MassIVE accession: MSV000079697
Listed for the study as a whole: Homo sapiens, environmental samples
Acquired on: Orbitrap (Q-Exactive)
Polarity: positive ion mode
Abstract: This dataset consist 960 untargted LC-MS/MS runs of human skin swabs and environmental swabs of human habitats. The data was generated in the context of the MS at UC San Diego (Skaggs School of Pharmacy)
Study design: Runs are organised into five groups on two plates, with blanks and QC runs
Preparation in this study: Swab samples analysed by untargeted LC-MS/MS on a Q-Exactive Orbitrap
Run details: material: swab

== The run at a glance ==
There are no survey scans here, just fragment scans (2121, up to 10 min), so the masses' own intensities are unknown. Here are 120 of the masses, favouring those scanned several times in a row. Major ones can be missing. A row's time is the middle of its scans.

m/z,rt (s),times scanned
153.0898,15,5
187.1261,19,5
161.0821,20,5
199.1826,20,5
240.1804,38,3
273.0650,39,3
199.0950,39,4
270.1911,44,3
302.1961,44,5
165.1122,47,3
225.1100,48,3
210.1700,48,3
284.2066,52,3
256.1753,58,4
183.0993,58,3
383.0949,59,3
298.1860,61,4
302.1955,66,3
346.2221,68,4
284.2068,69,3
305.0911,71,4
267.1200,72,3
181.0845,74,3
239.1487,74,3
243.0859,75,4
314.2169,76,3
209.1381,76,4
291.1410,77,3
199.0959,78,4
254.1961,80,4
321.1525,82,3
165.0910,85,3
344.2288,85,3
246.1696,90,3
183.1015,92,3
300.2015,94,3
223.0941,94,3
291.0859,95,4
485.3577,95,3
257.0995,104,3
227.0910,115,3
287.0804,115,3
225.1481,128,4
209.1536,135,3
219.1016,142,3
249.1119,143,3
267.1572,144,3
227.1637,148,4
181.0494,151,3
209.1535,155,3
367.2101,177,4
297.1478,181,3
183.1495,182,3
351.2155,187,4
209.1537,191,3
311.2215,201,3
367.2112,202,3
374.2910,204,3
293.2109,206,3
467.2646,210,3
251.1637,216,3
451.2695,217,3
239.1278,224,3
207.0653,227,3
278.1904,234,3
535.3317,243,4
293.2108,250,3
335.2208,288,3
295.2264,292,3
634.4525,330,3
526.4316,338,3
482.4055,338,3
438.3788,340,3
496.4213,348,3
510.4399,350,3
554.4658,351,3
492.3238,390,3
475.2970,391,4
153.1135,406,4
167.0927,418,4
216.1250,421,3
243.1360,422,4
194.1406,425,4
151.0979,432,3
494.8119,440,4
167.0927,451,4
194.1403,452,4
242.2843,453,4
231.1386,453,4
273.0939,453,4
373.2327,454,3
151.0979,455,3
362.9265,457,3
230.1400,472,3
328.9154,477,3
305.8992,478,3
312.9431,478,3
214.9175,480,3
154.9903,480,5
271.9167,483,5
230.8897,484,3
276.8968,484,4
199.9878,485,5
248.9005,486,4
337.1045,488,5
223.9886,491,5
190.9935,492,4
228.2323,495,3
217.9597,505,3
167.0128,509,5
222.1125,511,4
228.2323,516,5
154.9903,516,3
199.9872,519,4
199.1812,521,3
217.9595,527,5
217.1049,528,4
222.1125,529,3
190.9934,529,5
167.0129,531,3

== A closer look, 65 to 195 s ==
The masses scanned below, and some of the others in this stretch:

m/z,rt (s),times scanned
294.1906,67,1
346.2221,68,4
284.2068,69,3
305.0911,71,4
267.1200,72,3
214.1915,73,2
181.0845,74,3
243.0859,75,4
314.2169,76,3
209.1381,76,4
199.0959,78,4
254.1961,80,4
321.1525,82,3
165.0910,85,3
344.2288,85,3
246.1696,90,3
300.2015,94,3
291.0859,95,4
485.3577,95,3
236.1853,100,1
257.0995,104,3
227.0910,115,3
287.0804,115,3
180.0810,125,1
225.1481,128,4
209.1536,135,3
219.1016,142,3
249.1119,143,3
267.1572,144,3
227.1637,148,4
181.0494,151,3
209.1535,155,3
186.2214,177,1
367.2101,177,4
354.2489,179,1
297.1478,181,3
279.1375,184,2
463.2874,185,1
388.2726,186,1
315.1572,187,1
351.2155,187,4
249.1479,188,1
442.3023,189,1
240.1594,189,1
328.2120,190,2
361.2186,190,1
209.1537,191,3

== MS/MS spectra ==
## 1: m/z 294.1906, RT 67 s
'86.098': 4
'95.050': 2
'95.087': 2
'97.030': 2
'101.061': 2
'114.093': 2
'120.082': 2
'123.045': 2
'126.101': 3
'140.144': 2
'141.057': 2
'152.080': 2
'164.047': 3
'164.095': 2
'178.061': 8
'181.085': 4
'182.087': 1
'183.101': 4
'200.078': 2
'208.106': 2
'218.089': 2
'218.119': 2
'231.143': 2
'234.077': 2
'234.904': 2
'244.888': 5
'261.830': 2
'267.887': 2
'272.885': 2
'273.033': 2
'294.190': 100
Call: Tentative composition C13H28NO6+. Another ion of the same compound would help confirm this.

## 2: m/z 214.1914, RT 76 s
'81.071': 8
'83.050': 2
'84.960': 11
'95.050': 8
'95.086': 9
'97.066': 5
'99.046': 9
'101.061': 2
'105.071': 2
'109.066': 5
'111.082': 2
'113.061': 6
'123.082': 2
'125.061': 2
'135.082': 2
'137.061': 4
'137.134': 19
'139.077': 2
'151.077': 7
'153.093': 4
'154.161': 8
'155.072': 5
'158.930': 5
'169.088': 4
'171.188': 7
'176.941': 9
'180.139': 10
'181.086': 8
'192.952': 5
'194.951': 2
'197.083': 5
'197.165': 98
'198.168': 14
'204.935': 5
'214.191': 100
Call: Precursor loses NH3 to 197.165. Tentative composition C11H24N3O+. This spectrum alone may not be enough to confirm it.
Chance of each structure for C11H23N3O [M+H]+:
(5-amino-1,3,3-trimethylcyclohexyl)methylurea, CC1(C)CC(N)CC(C)(CNC(N)=O)C1 15%
[3-(aminomethyl)-3,5,5-trimethylcyclohexyl]urea, CC1(C)CC(NC(N)=O)CC(C)(CN)C1 3%
other 82%

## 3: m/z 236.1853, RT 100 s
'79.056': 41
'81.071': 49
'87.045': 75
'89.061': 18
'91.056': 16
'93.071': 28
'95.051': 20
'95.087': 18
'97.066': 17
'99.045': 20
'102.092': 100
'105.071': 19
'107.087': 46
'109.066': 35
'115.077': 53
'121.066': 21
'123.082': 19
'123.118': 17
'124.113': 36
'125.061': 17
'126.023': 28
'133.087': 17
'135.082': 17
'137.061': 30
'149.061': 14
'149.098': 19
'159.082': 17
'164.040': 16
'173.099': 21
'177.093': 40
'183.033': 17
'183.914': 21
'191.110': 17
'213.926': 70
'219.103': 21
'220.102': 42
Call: Assigned product ions: 102.092 C5H12NO+, 87.045 C4H7O2+. Tentative composition C11H26NO4+.

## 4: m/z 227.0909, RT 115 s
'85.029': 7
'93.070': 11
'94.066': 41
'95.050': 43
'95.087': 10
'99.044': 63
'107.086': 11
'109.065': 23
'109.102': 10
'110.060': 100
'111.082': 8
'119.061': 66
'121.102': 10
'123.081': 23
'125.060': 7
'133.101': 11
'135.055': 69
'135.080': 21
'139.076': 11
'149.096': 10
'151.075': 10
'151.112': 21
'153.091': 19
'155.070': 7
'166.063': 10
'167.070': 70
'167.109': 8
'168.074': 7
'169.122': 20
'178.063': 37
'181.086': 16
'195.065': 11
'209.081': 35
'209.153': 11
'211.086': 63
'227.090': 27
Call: Precursor loses H2O to 209.081, C2H4O2 to 167.070, C2H2O3 to 153.091, C5H8O4 to 95.050. Assigned product ions: 167.070 C9H11O3+, 99.044 C5H7O2+, 95.050 C6H7O+. Tentative composition C11H15O5+.

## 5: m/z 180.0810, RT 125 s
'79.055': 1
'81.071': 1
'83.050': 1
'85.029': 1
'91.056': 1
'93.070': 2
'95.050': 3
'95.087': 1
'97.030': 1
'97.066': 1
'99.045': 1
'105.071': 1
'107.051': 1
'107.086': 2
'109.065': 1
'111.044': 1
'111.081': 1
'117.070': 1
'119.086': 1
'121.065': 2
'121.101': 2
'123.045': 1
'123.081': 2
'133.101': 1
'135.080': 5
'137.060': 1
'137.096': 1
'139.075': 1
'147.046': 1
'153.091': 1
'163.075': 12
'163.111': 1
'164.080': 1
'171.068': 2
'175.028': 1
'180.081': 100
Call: By mass alone: 79.055 C6H7+. Formula: undetermined. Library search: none.

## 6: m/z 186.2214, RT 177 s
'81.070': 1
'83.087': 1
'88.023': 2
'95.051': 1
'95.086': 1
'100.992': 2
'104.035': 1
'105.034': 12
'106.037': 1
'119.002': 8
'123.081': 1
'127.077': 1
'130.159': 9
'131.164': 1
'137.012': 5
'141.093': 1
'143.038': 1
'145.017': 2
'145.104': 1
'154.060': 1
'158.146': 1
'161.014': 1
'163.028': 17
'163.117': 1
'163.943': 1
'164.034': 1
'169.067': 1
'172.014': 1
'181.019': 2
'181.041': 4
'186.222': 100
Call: Precursor loses C4H8 to 130.159. Tentative composition C12H28N+.

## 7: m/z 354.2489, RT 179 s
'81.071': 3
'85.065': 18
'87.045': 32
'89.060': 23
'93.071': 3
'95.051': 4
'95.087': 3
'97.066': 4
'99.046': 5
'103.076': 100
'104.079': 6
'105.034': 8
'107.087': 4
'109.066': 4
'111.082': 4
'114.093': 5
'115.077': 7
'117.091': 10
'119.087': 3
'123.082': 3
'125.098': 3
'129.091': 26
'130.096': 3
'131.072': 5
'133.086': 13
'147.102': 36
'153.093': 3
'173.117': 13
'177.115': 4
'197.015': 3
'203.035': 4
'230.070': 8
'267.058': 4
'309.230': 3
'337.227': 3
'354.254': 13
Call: Fragment formulas: 147.102 C7H15O3+, 103.076 C5H11O2+. C16H36NO7+; most likely C16H32O7 as [M+NH4]+. No structure assigned. Likely class: Organooxygen compounds.

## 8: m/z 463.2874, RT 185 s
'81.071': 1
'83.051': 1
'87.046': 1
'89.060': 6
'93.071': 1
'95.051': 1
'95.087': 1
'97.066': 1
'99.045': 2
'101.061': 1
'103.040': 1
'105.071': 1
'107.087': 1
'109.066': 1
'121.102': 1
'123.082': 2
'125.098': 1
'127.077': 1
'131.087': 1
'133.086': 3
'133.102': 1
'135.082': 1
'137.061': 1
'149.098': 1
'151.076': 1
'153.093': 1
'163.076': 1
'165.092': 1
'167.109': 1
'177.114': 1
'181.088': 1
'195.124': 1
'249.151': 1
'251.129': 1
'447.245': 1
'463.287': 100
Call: Tentative composition C21H44NaO9+. Another ion of the same compound would help confirm this.

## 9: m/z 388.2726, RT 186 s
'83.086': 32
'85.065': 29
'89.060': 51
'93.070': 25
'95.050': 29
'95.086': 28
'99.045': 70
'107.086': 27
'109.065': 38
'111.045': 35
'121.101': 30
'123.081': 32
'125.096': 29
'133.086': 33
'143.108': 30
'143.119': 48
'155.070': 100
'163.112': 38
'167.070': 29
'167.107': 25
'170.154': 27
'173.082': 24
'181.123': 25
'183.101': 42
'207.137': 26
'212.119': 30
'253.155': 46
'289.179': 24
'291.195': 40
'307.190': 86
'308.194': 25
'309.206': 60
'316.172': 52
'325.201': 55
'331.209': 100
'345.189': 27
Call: By mass alone: 123.081 C8H11O+, 111.045 C6H7O2+, 109.065 C7H9O+, 99.045 C5H7O2+, 89.060 C4H9O2+. Formula: undetermined. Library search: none.

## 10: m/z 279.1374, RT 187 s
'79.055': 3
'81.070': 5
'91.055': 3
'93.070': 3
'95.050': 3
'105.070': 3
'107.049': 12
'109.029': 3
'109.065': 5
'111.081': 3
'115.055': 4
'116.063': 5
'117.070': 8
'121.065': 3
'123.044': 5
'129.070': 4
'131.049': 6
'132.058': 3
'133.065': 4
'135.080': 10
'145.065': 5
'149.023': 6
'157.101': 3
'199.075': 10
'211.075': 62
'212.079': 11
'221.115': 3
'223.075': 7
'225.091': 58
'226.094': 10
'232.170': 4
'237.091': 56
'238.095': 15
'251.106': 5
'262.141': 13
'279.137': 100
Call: Precursor loses C3H6 to 237.091, C4H8 to 223.075, C5H8 to 211.075. Assigned product ions: 225.091 C15H13O2+, 211.075 C14H11O2+. Tentatively Oc1ccc2cc1Oc1ccc(cc1)CCC=CC=CC2 or a related isomer (C19H18O2, [M+H]+).
Chance of each structure for C19H18O2 [M+H]+:
Oc1ccc2cc1Oc1ccc(cc1)CCC=CC=CC2 41%
Oc1ccc2cc1-c1cc(ccc1O)CCC=CC=CC2 3%
other 56%

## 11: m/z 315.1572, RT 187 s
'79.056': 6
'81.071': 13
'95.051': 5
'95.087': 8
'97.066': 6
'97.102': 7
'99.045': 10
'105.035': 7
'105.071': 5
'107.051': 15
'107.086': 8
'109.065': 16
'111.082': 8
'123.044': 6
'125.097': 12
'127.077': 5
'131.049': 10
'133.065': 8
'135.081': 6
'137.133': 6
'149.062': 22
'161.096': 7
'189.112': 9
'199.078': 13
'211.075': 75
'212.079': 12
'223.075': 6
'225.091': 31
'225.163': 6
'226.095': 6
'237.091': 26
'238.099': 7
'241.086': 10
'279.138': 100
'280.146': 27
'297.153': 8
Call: Precursor loses 2 H2O to 279.138. By mass alone: 125.097 C8H13O+, 109.065 C7H9O+, 107.086 C8H11+, 97.102 C7H13+, 81.071 C6H9+. Formula: undetermined. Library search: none.

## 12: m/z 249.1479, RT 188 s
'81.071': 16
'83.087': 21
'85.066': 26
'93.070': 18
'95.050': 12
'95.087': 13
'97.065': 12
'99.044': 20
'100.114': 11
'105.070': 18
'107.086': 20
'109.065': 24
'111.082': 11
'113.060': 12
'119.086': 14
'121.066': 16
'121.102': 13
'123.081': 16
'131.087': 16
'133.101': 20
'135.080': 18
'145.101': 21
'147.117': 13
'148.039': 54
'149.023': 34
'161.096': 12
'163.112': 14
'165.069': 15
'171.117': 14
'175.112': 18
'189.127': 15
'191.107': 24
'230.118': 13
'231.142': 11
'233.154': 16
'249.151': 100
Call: Precursor loses C2H4O2 to 189.127. By mass alone: 145.101 C11H13+, 109.065 C7H9O+, 107.086 C8H11+, 105.070 C8H9+, 99.044 C5H7O2+. Formula: undetermined. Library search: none.

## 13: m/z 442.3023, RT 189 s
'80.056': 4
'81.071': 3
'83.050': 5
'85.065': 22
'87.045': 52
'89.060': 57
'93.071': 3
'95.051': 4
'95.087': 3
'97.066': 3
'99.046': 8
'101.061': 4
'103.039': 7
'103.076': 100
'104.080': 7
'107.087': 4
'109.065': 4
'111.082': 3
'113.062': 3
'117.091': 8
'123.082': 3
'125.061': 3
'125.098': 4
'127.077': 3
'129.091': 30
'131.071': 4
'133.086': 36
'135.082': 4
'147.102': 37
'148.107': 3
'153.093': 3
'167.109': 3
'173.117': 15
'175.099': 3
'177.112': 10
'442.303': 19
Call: Fragments: 103.076 C5H11O2+, 89.060 C4H9O2+, 87.045 C4H7O2+. C20H44NO9+; most likely C20H40O9 as [M+NH4]+. No structure assigned.
Chance of each structure for C20H40O9 [M+NH4]+:
C=CCOCCOCCOCCOCCOCCOCCOCCOCCOC 44%
COCCOCCOCCOCCOCCOCCOCCC(=O)OC(C)(C)C 4%
C=C(C)OCCOCCOCCOCCOCCOCCOCCOCCOC (in silico) 3%
other 49%

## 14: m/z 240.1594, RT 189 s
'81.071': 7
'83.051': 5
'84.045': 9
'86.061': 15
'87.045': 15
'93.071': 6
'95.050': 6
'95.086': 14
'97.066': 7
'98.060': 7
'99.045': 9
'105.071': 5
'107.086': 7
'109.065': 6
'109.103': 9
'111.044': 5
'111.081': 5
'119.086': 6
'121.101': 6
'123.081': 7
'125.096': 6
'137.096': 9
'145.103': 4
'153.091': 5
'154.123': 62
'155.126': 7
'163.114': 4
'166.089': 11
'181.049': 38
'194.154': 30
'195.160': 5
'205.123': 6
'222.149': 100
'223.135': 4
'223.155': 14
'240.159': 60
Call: Precursor loses H2O to 222.149, CH2O2 to 194.154. Fragment formulas: 222.149 C13H20NO2+, 194.154 C12H20NO+, 154.123 C9H16NO+, 95.086 C7H11+, 87.045 C4H7O2+, 86.061 C4H8NO+. C13H22NO3+; most likely C13H21NO3 as [M+H]+. No structure assigned.

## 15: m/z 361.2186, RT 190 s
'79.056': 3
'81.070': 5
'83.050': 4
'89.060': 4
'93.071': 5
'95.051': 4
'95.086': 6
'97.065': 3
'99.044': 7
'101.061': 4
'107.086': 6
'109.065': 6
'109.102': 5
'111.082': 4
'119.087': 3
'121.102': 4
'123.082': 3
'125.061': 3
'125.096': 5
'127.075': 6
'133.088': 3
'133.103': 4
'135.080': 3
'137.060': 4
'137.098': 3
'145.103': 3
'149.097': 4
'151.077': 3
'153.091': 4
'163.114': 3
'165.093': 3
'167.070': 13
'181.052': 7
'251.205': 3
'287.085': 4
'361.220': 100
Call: Composition C16H34NaO7+; not identified further. Another ion of the same compound would help confirm this.

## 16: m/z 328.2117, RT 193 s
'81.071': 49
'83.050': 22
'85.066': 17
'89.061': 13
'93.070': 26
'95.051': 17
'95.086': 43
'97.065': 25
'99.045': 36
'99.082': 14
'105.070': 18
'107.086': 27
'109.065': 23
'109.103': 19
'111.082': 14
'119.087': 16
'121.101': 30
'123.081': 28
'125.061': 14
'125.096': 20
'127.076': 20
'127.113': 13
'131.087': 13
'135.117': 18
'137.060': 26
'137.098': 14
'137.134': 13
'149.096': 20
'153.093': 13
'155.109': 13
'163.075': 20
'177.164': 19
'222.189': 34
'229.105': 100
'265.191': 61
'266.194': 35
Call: Composition C17H30NO5+; not identified further. Another ion of the same compound would help confirm this.

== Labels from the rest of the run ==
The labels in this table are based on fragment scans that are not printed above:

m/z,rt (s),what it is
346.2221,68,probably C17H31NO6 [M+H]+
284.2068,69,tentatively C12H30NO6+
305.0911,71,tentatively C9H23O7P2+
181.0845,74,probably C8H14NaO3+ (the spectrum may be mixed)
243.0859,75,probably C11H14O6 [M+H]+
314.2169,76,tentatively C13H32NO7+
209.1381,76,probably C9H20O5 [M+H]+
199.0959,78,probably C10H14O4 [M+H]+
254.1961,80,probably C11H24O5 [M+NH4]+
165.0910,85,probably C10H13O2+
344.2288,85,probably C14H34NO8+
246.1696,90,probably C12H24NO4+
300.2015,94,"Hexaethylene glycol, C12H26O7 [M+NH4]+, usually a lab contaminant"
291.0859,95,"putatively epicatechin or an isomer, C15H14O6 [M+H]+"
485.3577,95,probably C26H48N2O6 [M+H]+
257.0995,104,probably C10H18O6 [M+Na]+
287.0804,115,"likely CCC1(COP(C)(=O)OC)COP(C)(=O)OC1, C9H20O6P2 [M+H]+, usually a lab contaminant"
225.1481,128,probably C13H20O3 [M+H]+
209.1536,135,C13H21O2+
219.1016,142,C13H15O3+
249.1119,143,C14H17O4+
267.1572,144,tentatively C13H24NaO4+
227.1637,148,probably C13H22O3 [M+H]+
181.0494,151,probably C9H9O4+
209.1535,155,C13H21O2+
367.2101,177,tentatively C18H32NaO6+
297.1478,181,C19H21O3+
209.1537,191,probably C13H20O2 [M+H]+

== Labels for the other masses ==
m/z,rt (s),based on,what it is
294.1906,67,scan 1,tentatively C13H28NO6+
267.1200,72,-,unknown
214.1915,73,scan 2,tentatively C11H24N3O+
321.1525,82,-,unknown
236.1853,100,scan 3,tentatively C11H26NO4+
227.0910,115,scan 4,tentatively C11H15O5+
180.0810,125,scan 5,unknown
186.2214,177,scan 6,tentatively C12H28N+
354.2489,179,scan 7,"probably C16H32O7 [M+NH4]+, in a PEG-type series, so probably a contaminant"
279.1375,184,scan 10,"tentatively Oc1ccc2cc1Oc1ccc(cc1)CCC=CC=CC2 or an isomer, C19H18O2 [M+H]+"
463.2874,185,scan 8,tentatively C21H44NaO9+
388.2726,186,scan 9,unknown
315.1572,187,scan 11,unknown
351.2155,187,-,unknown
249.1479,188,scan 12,unknown
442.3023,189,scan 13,"probably C20H40O9 [M+NH4]+, in a PEG-type series, so probably a contaminant"
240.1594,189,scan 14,probably C13H21NO3 [M+H]+
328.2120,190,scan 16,probably C17H30NO5+
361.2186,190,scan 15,probably C16H34NaO7+